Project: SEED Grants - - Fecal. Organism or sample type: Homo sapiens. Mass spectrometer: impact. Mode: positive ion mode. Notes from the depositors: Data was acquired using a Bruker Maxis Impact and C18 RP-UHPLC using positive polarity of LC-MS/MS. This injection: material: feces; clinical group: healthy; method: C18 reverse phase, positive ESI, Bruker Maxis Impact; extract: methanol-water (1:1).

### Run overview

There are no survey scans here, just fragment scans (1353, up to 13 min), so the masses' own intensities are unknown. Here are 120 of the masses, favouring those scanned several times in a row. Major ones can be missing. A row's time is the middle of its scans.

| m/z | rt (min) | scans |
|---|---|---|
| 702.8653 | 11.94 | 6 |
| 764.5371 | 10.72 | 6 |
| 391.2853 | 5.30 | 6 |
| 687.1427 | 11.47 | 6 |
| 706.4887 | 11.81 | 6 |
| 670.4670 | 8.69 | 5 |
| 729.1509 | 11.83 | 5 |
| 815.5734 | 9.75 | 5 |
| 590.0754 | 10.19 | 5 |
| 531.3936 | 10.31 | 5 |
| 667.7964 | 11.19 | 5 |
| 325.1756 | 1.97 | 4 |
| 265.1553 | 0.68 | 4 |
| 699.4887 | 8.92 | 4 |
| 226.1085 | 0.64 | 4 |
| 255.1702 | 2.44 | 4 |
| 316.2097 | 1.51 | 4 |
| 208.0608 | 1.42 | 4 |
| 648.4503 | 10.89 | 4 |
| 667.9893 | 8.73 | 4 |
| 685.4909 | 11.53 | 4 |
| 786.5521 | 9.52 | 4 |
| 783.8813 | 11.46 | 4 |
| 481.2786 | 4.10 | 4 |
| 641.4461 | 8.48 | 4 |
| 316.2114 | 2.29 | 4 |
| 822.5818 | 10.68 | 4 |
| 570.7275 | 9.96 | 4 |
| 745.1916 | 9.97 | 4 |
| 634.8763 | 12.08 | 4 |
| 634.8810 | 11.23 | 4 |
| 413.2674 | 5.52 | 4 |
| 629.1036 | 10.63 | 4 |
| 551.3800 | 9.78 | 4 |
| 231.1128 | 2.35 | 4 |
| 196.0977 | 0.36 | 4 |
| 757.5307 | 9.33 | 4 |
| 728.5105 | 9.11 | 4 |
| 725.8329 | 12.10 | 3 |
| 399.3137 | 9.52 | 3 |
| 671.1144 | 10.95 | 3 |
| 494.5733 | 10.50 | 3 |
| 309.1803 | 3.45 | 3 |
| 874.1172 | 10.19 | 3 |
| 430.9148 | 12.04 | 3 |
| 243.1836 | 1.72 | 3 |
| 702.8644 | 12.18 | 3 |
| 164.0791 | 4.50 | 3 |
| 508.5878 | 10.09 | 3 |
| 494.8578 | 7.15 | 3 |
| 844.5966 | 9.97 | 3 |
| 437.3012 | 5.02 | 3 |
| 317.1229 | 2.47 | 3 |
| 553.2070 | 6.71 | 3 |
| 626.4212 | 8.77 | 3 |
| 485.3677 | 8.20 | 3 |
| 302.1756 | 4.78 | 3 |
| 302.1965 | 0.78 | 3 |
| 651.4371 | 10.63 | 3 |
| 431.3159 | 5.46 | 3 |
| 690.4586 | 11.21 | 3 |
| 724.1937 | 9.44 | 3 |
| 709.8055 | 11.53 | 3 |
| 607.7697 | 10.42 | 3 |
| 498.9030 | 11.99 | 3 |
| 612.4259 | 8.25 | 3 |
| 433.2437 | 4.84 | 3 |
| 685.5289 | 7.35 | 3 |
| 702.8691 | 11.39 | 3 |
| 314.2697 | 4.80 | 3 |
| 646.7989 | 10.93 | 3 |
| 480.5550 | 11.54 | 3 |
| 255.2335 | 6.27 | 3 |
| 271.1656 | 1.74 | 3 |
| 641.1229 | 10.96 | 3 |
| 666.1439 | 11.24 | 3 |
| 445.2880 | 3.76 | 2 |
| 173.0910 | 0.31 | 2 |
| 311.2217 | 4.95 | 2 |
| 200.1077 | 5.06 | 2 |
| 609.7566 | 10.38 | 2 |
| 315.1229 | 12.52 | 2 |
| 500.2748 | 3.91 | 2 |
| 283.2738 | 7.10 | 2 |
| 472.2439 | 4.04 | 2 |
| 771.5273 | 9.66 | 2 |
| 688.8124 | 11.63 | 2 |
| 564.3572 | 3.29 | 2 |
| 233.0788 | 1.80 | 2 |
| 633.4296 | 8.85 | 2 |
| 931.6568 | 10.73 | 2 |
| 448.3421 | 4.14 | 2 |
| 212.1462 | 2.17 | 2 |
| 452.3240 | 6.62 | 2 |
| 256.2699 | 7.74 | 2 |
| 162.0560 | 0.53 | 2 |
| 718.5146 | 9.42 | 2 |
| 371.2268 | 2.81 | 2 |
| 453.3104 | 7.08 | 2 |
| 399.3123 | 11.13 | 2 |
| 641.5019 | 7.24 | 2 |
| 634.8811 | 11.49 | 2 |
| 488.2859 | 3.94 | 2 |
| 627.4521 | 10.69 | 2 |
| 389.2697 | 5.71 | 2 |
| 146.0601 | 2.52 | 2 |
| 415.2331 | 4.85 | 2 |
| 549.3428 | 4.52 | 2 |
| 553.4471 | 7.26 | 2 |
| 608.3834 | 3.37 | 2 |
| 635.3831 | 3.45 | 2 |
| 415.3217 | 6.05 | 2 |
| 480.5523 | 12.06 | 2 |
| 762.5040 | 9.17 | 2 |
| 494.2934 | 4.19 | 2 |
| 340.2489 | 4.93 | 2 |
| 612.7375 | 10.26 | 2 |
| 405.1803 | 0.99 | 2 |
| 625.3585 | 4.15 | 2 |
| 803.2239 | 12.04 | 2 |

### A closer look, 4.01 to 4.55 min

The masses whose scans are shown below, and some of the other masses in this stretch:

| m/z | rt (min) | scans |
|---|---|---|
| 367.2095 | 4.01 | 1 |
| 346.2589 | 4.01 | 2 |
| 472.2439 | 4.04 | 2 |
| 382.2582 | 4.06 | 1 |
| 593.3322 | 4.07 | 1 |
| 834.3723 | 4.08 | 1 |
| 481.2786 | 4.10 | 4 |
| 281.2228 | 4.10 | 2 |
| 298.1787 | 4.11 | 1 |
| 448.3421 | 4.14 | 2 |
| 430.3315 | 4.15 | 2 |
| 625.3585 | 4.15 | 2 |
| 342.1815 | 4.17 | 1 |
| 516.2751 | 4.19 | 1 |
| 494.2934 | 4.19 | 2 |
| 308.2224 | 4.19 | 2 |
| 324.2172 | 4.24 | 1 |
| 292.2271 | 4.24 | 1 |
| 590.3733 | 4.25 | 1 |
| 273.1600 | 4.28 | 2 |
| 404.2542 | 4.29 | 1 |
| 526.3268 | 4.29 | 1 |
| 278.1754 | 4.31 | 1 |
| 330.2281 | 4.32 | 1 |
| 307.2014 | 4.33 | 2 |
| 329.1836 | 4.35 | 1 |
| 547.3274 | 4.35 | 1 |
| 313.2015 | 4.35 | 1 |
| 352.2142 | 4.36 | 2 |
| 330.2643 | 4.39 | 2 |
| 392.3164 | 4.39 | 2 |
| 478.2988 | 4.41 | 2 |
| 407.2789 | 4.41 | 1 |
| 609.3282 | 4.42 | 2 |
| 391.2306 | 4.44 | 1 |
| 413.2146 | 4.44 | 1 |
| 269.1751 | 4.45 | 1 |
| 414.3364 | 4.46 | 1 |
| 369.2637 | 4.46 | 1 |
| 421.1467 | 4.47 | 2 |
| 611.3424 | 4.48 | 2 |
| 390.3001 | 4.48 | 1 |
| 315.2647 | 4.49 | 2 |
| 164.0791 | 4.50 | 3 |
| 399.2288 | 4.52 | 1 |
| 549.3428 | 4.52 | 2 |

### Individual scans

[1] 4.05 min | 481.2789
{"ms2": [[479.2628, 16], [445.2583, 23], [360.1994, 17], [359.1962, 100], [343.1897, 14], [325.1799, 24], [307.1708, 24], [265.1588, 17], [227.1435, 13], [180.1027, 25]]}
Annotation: Best ion formula, uncertain: C26H41O8+. A better scan would help confirm this. Much of the strong signal is not assigned to this ion.

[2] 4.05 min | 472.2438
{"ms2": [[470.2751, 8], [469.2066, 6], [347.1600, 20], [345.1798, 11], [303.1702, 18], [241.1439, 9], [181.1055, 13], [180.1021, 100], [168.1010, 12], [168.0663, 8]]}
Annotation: Best ion formula, uncertain: C25H34N3O6+. (p = 0.60).
Assigned peaks: 168.0663 C8H10NO3+; 168.1010 C9H14NO2+; 180.1021 C10H14NO2+; 241.1439 C13H21O4+; 303.1702 C17H23N2O3+; 345.1798 C19H25N2O4+; 347.1600 C18H23N2O5+

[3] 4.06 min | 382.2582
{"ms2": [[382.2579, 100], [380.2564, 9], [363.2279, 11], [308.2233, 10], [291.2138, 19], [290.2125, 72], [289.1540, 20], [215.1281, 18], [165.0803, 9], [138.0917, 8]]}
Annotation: Best ion formula, uncertain: C21H36NO5+. (p = 0.54).
Ranked candidates: 2,3-dihydroxypropyl 4-(11-hydroxyundecylamino)benzoate, O=C(OCC(O)CO)c1ccc(NCCCCCCCCCCCO)cc1 as [M+H]+: 7%; C=C(C(=O)OC)C1CCC(C)(O)C(=O)CCC(C)=CCCC2(C)OC2C1 as [M+NH4]+: 4%; none of these: 89%
Assigned peaks: 138.0917 C8H12NO+; 215.1281 C11H19O4+; 290.2125 C18H28NO2+; 308.2233 C18H30NO3+; 382.2579 precursor

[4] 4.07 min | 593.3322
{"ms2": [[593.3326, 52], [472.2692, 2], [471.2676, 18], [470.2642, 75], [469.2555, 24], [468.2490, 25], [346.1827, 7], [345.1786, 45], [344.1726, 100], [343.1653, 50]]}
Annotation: C33H45N4O6+; most likely C33H44N4O6 as [M+H]+. No structure assigned. (p = 0.99). Class: Tetrapyrroles and derivatives.
Ranked candidates for C33H44N4O6 [M+H]+: Urobilinogen, CCC1=C(C)C(Cc2[nH]c(Cc3[nH]c(CC4NC(=O)C(C)=C4CC)c(C)c3CCC(=O)O)c(CCC(=O)O)c2C)NC1=O: 49%; CCC1=C(C)C(Cc2[nH]c(Cc3[nH]c(CC4NC(=O)C(CC)=C4C)c(C)c3CCC(=O)O)c(CCC(=O)O)c2C)NC1=O: 3%; CCC=C(C)C(Cc1[nH]c(C=C2N=C(CC3NC(=O)C(C)=C3CC)C(C)=C2CCC(=O)O)c(CCC(=O)O)c1C)NC=O: 3%; none of these: 45%
Assigned peaks: 468.2490 C26H34N3O5+; 469.2555 C28H37O6+; 470.2642 C26H36N3O5+; 593.3326 precursor

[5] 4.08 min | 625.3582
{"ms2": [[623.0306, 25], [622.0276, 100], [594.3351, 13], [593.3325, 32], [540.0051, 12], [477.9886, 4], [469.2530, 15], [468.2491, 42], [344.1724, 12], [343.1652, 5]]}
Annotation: Ion formula C34H49N4O7+; adduct and structure open. A better scan would help confirm this. Much of the strong signal is not assigned to this ion.

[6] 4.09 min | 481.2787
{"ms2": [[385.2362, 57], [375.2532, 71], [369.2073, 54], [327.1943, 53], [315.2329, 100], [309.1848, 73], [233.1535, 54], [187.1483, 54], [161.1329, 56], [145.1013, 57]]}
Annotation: Best ion formula, uncertain: C26H41O8+. A better scan would help confirm this. (p = 0.73).
Assigned peaks: 145.1013 C11H13+; 161.1329 C12H17+; 187.1483 C14H19+; 233.1535 C15H21O2+; 315.2329 C21H31O2+; 369.2073 C23H29O4+; 375.2532 C23H35O4+; 385.2362 C24H33O4+

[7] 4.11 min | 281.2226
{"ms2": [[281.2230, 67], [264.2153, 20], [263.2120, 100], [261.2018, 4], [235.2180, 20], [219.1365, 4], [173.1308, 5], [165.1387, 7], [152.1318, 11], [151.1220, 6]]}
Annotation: C16H29N2O2+; most likely C16H28N2O2 as [M+H]+. No structure assigned. (p = 0.96).
Assigned peaks: 151.1220 C9H15N2+; 165.1387 C10H17N2+; 173.1308 C8H17N2O2+; 235.2180 C15H27N2+; 263.2120 C16H27N2O+; 281.2230 precursor

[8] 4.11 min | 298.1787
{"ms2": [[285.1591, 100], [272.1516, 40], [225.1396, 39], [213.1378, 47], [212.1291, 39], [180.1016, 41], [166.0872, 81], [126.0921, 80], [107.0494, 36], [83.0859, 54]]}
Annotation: By mass alone: 83.0859 C6H11+.

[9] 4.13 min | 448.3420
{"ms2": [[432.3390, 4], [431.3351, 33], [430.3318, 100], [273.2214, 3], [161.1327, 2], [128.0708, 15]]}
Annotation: Ion formula C27H46NO4+; adduct and structure open. (p = 1.00). Class: Steroids and steroid derivatives.
Assigned peaks: 128.0708 C6H10NO2+; 430.3318 C27H44NO3+

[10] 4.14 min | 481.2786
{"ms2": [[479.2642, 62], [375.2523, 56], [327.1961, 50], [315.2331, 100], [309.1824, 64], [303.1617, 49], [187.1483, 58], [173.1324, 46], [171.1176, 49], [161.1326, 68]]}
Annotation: Best ion formula, uncertain: C26H41O8+. A better scan would help confirm this. (p = 0.73).
Assigned peaks: 161.1326 C12H17+; 171.1176 C13H15+; 173.1324 C13H17+; 187.1483 C14H19+; 303.1617 C18H23O4+; 315.2331 C21H31O2+; 375.2523 C23H35O4+

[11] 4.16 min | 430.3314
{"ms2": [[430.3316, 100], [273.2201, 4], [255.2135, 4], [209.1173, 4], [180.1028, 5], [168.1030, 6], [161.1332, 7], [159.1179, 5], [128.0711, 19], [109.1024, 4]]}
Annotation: Best ion formula, uncertain: C27H44NO3+. (p = 0.81).
Assigned peaks: 109.1024 C8H13+; 128.0711 C6H10NO2+; 159.1179 C12H15+; 161.1332 C12H17+; 168.1030 C9H14NO2+; 180.1028 C10H14NO2+; 209.1173 C12H17O3+; 255.2135 C19H27+; 273.2201 C19H29O+; 430.3316 precursor

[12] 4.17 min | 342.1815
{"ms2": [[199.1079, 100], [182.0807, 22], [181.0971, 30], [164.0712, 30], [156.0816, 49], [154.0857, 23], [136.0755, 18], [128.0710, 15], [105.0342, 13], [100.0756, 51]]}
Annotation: C19H24N3O3+; most likely C19H23N3O3 as [M+H]+. No structure assigned. (p = 0.92).
Assigned peaks: 100.0756 C5H10NO+; 105.0342 C7H5O+; 128.0710 C6H10NO2+; 136.0755 C8H10NO+; 154.0857 C8H12NO2+; 156.0816 C11H10N+; 164.0712 C9H10NO2+; 181.0971 C9H13N2O2+; 182.0807 C9H12NO3+; 199.1079 C9H15N2O3+

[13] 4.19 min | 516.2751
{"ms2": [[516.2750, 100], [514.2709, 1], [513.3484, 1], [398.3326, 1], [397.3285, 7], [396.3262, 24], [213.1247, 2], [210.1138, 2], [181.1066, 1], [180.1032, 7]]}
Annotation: Best ion formula, uncertain: C27H43NNaO5S+. (p = 0.69).
Assigned peaks: 180.1032 C10H14NO2+; 210.1138 C11H16NO3+; 213.1247 C13H18NaO+; 396.3262 C25H43NNaO+; 516.2750 precursor

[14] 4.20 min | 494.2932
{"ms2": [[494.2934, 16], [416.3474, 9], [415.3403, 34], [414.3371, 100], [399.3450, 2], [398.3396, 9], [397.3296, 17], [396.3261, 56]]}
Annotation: C27H44NO5S+; most likely C27H43NO5S as [M+H]+. No structure assigned. (p = 0.81).
Assigned peaks: 396.3261 C27H42NO+; 398.3396 C27H44NO+; 414.3371 C27H44NO2+; 494.2934 precursor

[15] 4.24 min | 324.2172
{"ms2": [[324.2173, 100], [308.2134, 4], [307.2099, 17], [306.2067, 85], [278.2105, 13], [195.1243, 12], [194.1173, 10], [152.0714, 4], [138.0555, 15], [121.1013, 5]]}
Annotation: C18H30NO4+; most likely C18H29NO4 as [M+H]+. No structure assigned. A better scan would help confirm this. (p = 0.92).
Assigned peaks: 121.1013 C9H13+; 138.0555 C7H8NO2+; 152.0714 C8H10NO2+; 194.1173 C11H16NO2+; 278.2105 C17H28NO2+; 306.2067 C18H28NO3+; 324.2173 precursor

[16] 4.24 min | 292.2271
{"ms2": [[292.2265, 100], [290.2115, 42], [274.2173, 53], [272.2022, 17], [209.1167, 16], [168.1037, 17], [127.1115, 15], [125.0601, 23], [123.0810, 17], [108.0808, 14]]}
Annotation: Ion formula C18H30NO2+; adduct and structure open. (p = 0.94).
Assigned peaks: 108.0808 C7H10N+; 123.0810 C8H11O+; 125.0601 C7H9O2+; 127.1115 C8H15O+; 168.1037 C9H14NO2+; 274.2173 C18H28NO+; 292.2265 precursor

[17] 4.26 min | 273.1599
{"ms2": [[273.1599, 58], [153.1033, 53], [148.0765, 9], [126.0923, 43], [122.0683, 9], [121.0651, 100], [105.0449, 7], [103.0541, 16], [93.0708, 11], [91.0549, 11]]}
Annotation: Best ion formula, uncertain: C16H21N2O2+. (p = 0.87).
Assigned peaks: 91.0549 C7H7+; 93.0708 C7H9+; 103.0541 C8H7+; 105.0449 C6H5N2+; 121.0651 C8H9O+; 126.0923 C7H12NO+; 148.0765 C9H10NO+; 153.1033 C8H13N2O+; 273.1599 precursor

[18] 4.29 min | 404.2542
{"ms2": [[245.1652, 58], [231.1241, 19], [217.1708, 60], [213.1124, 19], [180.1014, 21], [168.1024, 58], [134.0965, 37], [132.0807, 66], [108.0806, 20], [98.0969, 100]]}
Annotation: Tentative formulas, best first: C22H34N3O4+ 0.15. By mass alone: 98.0969 C6H12N+.

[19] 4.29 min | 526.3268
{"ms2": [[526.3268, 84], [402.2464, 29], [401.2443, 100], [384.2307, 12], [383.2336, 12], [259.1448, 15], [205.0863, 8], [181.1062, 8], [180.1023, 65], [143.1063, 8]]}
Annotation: Tentative formulas, best first: C30H44N3O5+ 0.16.

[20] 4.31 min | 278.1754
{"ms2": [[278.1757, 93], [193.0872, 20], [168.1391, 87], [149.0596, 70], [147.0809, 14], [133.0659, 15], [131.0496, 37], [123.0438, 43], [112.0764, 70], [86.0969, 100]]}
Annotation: Likely O=C(CCCCc1ccc(O)c(O)c1)N1CCCCC1 (C16H23NO3, [M+H]+). (p = 0.75). Class: Piperidines.
Ranked candidates for C16H23NO3 [M+H]+: O=C(CCCCc1ccc(O)c(O)c1)N1CCCCC1: 75%; none of these: 25%
Assigned peaks: 86.0969 C5H12N+ from *N1CCCCC1; 112.0764 C6H10NO+ from *C(=O)N1CCCCC1; 123.0438 C7H7O2+ from *Cc1ccc(O)c(O)c1; 131.0496 C9H7O+; 133.0659 C9H9O+; 147.0809 C10H11O+; 149.0596 C9H9O2+; 168.1391 C10H18NO+ from *CCCCC(=O)N1CCCCC1; 193.0872 C11H13O3+ from *C(=O)CCCCc1ccc(O)c(O)c1; 278.1757 precursor

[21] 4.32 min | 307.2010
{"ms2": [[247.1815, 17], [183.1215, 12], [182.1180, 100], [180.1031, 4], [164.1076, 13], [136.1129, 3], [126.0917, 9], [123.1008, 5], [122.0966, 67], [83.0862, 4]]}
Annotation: Best ion formula, uncertain: C17H27N2O3+. (p = 0.51).
Assigned peaks: 122.0966 C8H12N+; 126.0917 C7H12NO+; 164.1076 C10H14NO+; 182.1180 C10H16NO2+; 247.1815 C15H23N2O+

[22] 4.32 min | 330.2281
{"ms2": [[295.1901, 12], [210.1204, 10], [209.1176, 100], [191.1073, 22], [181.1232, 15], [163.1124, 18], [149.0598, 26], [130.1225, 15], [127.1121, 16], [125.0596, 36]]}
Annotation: C17H32NO5+; most likely C17H28O5 as [M+NH4]+. No structure assigned. (p = 0.95).
Assigned peaks: 125.0596 C7H9O2+; 127.1121 C8H15O+; 149.0598 C9H9O2+; 163.1124 C11H15O+; 181.1232 C11H17O2+; 295.1901 C17H27O4+

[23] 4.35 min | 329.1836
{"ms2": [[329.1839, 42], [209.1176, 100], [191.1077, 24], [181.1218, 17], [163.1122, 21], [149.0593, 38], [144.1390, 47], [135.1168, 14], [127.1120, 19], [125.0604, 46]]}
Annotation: Best ion formula, uncertain: C14H25N4O5+. The call may need more than this one scan. (p = 0.57).
Ranked candidates for C14H24N4O5 [M+H]+: CC(C)CC(NC(=O)C1CCC(=O)N1)C(=O)NC(CO)C(N)=O (in silico): 10%; none of these: 90%
Assigned peaks: 125.0604 C7H9O2+; 127.1120 C8H15O+; 135.1168 C10H15+; 144.1390 C8H18NO+; 149.0593 C9H9O2+; 163.1122 C11H15O+; 191.1077 C12H15O2+; 209.1176 C12H17O3+; 329.1839 precursor

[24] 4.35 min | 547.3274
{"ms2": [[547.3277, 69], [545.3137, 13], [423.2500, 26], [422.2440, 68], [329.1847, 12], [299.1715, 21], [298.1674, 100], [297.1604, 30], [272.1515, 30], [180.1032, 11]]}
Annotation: Best ion formula, uncertain: C32H43N4O4+. A better scan would help confirm this. (p = 0.70).
Assigned peaks: 180.1032 C10H14NO2+; 297.1604 C18H21N2O2+; 329.1847 C19H25N2O3+; 422.2440 C25H32N3O3+; 547.3277 precursor

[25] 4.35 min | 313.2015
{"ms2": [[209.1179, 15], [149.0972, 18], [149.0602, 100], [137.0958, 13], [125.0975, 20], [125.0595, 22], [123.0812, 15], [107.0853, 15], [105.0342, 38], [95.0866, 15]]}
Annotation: Appears at about the same time as scan 22, and together they fit one molecule, C17H28O5, as [M+NH4]+ there and [M+H]+ here. So this ion is probably C17H29O5+.
Assigned peaks: 95.0866 C7H11+; 105.0342 C7H5O+; 107.0853 C8H11+; 123.0812 C8H11O+; 125.0595 C7H9O2+; 125.0975 C8H13O+; 137.0958 C9H13O+; 149.0602 C9H9O2+; 149.0972 C10H13O+; 209.1179 C12H17O3+

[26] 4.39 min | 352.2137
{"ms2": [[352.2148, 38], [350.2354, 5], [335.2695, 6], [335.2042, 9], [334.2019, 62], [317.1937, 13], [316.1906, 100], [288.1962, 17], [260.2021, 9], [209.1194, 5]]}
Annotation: Best formula C19H29NO5 as [M+H]+; not identified further.
Assigned peaks: 209.1194 C12H17O3+; 260.2021 C17H26NO+; 288.1962 C18H26NO2+; 316.1906 C19H26NO3+; 334.2019 C19H28NO4+

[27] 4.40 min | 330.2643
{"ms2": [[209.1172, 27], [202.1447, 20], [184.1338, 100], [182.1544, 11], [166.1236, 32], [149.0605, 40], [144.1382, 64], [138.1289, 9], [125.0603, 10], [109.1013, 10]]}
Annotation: C18H36NO4+; most likely C18H35NO4 as [M+H]+. No structure assigned. (p = 0.76).
Assigned peaks: 109.1013 C8H13+; 125.0603 C7H9O2+; 138.1289 C9H16N+; 144.1382 C8H18NO+; 149.0605 C9H9O2+; 166.1236 C10H16NO+; 182.1544 C11H20NO+; 184.1338 C10H18NO2+; 202.1447 C10H20NO3+

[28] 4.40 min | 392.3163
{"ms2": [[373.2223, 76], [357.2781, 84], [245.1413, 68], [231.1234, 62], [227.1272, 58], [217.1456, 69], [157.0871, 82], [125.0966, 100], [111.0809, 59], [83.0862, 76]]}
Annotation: Best ion formula, uncertain: C24H42NO3+. (p = 0.84).
Assigned peaks: 83.0862 C6H11+; 111.0809 C7H11O+; 125.0966 C8H13O+; 157.0871 C8H13O3+; 357.2781 C24H37O2+

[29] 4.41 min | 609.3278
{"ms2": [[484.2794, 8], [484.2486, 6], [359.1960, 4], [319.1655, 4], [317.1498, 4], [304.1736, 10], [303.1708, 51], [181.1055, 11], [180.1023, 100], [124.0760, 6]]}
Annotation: C33H45N4O7+; most likely C33H44N4O7 as [M+H]+. No structure assigned. (p = 0.86). Class: Tetrapyrroles and derivatives.
Assigned peaks: 124.0760 C7H10NO+; 180.1023 C10H14NO2+; 303.1708 C17H23N2O3+; 484.2794 C27H38N3O5+

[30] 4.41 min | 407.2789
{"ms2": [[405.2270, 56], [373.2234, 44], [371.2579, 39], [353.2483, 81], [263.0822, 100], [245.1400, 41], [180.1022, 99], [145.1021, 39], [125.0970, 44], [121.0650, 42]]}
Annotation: Best ion formula, uncertain: C24H39O5+. (p = 0.90). Class: Steroids and steroid derivatives.
Assigned peaks: 121.0650 C8H9O+; 125.0970 C8H13O+; 145.1021 C11H13+; 245.1400 C12H21O5+; 353.2483 C24H33O2+; 371.2579 C24H35O3+

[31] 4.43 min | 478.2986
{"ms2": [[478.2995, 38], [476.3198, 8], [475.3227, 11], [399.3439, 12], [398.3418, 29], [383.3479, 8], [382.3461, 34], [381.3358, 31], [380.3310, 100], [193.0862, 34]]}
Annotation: Best ion formula, uncertain: C27H44NO4S+. (p = 0.63).
Assigned peaks: 193.0862 C11H13O3+; 380.3310 C27H42N+; 382.3461 C27H44N+; 398.3418 C27H44NO+; 478.2995 precursor

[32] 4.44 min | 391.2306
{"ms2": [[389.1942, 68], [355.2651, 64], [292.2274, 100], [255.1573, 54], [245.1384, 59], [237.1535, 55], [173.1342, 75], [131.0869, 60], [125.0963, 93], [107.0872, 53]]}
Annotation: Best ion formula, uncertain: C19H35O8+.
Assigned peaks: 107.0872 C8H11+; 125.0963 C8H13O+; 131.0869 C10H11+; 173.1342 C13H17+; 245.1384 C12H21O5+

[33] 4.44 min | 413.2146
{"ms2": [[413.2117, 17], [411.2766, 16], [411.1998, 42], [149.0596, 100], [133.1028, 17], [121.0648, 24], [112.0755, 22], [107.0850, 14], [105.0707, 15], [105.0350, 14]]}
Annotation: Best ion formula, uncertain: C19H34NaO8+.
Assigned peaks: 105.0350 C7H5O+; 105.0707 C8H9+; 121.0648 C8H9O+; 133.1028 C10H13+; 413.2117 precursor

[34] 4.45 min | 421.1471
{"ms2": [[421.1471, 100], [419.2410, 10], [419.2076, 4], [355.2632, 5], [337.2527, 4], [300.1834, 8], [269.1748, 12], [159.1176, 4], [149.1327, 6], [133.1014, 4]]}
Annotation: C19H26NaO9+; most likely C19H26O9 as [M+Na]+. No structure assigned. (p = 0.91). Class: Benzene and substituted derivatives. This ion alone may not settle the call.
Assigned peaks: 133.1014 C10H13+; 149.1327 C11H17+; 159.1176 C12H15+; 421.1471 precursor

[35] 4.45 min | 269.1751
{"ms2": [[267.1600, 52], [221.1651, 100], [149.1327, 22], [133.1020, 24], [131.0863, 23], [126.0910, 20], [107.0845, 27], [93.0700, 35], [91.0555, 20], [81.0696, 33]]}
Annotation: Best ion formula, uncertain: C15H25O4+. A better scan would help confirm this. (p = 0.77).
Assigned peaks: 81.0696 C6H9+; 91.0555 C7H7+; 93.0700 C7H9+; 107.0845 C8H11+; 131.0863 C10H11+; 133.1020 C10H13+; 149.1327 C11H17+

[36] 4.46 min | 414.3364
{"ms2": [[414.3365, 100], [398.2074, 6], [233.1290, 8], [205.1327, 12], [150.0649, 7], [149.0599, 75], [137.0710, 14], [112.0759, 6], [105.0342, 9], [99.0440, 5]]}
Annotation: Best ion formula, uncertain: C27H44NO2+. This ion alone may not settle the call. (p = 0.82).
Assigned peaks: 99.0440 C5H7O2+; 105.0342 C7H5O+; 112.0759 C6H10NO+; 149.0599 C9H9O2+; 414.3365 precursor

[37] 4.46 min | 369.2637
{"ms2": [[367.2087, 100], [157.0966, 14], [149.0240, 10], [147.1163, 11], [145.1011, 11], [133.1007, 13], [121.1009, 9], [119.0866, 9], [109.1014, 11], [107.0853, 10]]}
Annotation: Best ion formula, uncertain: C21H37O5+. A better scan would help confirm this. Much of the strong signal is not assigned to this ion.

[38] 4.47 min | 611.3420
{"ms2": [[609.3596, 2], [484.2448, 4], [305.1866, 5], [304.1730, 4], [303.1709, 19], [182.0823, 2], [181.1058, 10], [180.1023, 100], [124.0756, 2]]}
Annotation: C33H47N4O7+; most likely C33H46N4O7 as [M+H]+. No structure assigned. (p = 0.85). Class: Tetrapyrroles and derivatives.
Assigned peaks: 180.1023 C10H14NO2+; 303.1709 C17H23N2O3+; 305.1866 C17H25N2O3+

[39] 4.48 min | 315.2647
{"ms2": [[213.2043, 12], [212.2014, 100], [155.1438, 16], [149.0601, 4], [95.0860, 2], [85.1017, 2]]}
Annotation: Tentatively 2-[3-(decanoylamino)propyl-dimethylazaniumyl]acetate, CCCCCCCCCC(=O)NCCC[N+](C)(C)CC(=O)[O-] (C17H34N2O3, [M+H]+). (p = 0.53).
Ranked candidates for C17H34N2O3 [M+H]+: 2-[3-(decanoylamino)propyl-dimethylazaniumyl]acetate, CCCCCCCCCC(=O)NCCC[N+](C)(C)CC(=O)[O-]: 53%; none of these: 47%
Assigned peaks: 149.0601 C9H9O2+; 155.1438 C10H19O+; 212.2014 C13H26NO+

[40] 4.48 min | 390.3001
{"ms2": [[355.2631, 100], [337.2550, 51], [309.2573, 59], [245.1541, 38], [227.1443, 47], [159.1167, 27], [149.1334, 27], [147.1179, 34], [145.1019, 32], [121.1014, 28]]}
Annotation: C24H40NO3+; most likely C24H39NO3 as [M+H]+. No structure assigned. (p = 0.78). Class: Steroids and steroid derivatives.
Ranked candidates: CC(CCC(=O)O)C1CCC2C3CCC4CC(N)CCC4(C)C3CC(=O)C12C as [M+H]+ (in silico): 8%; CC(CCC(=O)O)C1CCC2C3CCC4CCCC(N)C4(C)C3CC(=O)C12C as [M+H]+: 5%; CC(C=CC(=O)O)C1CCC2C3CCC4CCCCC4(C)C3CC(=O)C12C as [M+NH4]+: 3%; none of these: 84%
Assigned peaks: 121.1014 C9H13+; 145.1019 C11H13+; 147.1179 C11H15+; 149.1334 C11H17+; 159.1167 C12H15+; 245.1541 C16H21O2+; 309.2573 C23H33+; 337.2550 C24H33O+; 355.2631 C24H35O2+

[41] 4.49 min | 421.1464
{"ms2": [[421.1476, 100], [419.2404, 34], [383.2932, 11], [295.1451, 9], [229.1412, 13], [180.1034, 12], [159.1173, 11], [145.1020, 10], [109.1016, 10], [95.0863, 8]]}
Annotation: C19H26NaO9+; most likely C19H26O9 as [M+Na]+. No structure assigned. This ion alone may not settle the call. (p = 0.78).
Assigned peaks: 95.0863 C7H11+; 109.1016 C8H13+; 145.1020 C11H13+; 159.1173 C12H15+; 421.1476 precursor

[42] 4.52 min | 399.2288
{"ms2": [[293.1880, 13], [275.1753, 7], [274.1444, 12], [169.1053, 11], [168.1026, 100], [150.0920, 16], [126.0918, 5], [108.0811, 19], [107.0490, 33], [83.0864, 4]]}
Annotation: C23H31N2O4+; most likely C23H30N2O4 as [M+H]+. No structure assigned. (p = 0.82).
Assigned peaks: 83.0864 C6H11+; 107.0490 C7H7O+; 108.0811 C7H10N+; 126.0918 C7H12NO+; 150.0920 C9H12NO+; 168.1026 C9H14NO2+; 274.1444 C16H20NO3+; 275.1753 C16H23N2O2+

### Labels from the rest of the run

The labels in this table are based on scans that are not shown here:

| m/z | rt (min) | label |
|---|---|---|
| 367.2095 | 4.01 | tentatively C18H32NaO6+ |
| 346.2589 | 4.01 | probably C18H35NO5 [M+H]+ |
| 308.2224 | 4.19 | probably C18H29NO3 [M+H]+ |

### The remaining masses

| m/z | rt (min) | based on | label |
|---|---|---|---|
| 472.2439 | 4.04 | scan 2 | tentatively C25H34N3O6+ |
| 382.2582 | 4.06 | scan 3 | tentatively C21H36NO5+ |
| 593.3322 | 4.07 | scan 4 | probably C33H44N4O6 [M+H]+ |
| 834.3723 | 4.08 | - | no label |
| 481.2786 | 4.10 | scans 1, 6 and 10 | tentatively C26H41O8+ (the spectrum may be mixed) |
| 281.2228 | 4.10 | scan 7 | probably C16H28N2O2 [M+H]+ |
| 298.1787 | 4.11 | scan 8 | no label |
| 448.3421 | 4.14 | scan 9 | C27H46NO4+ |
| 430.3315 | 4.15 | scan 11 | tentatively C27H44NO3+ |
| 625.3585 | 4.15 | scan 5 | probably C34H49N4O7+ (the spectrum may be mixed) |
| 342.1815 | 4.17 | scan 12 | probably C19H23N3O3 [M+H]+ |
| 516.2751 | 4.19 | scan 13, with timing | probably [M+Na]+ of the molecule that gives 494.2934 (C27H43NO5S) |
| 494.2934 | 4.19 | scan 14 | probably C27H43NO5S [M+H]+ |
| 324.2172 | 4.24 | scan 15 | probably C18H29NO4 [M+H]+ |
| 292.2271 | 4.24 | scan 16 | C18H30NO2+ |
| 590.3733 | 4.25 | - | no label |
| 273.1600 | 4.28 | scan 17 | tentatively C16H21N2O2+ |
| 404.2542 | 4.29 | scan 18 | no label |
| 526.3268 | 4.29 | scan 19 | no label |
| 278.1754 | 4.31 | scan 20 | likely O=C(CCCCc1ccc(O)c(O)c1)N1CCCCC1, C16H23NO3 [M+H]+ |
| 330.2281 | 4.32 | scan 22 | probably C17H28O5 [M+NH4]+ |
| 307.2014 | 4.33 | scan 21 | tentatively C17H27N2O3+ |
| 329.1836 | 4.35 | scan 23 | tentatively C14H25N4O5+ |
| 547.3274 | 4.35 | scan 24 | tentatively C32H43N4O4+ |
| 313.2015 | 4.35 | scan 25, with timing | probably [M+H]+ of the molecule that gives 330.2281 (C17H28O5) |
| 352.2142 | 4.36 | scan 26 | probably C19H29NO5 [M+H]+ |
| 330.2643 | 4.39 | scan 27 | probably C18H35NO4 [M+H]+ |
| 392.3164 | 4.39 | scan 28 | tentatively C24H42NO3+ |
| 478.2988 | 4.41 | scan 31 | tentatively C27H44NO4S+ |
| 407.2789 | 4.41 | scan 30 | tentatively C24H39O5+ |
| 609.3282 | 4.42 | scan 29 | probably C33H44N4O7 [M+H]+ |
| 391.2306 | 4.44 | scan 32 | tentatively C19H35O8+ |
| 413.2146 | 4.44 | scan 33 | tentatively C19H34NaO8+ |
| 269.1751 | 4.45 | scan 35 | tentatively C15H25O4+ |
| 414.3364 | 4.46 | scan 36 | tentatively C27H44NO2+ |
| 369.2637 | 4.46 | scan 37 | tentatively C21H37O5+ (the spectrum may be mixed) |
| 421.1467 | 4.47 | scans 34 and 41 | probably C19H26O9 [M+Na]+ |
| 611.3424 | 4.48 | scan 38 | probably C33H46N4O7 [M+H]+ |
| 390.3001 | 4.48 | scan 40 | probably C24H39NO3 [M+H]+ |
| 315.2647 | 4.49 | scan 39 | tentatively 2-[3-(decanoylamino)propyl-dimethylazaniumyl]acetate, C17H34N2O3 [M+H]+, usually a lab contaminant |
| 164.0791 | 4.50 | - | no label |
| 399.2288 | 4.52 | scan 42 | probably C23H30N2O4 [M+H]+ |
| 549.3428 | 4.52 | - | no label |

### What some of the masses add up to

- At 4.19 min, 2 masses probably come from one molecule, C27H43NO5S: 494.2934 [M+H]+ and 516.2751 [M+Na]+.
- At 4.32 min, 2 masses probably come from one molecule, C17H28O5: 330.2281 [M+NH4]+ and 313.2015 [M+H]+.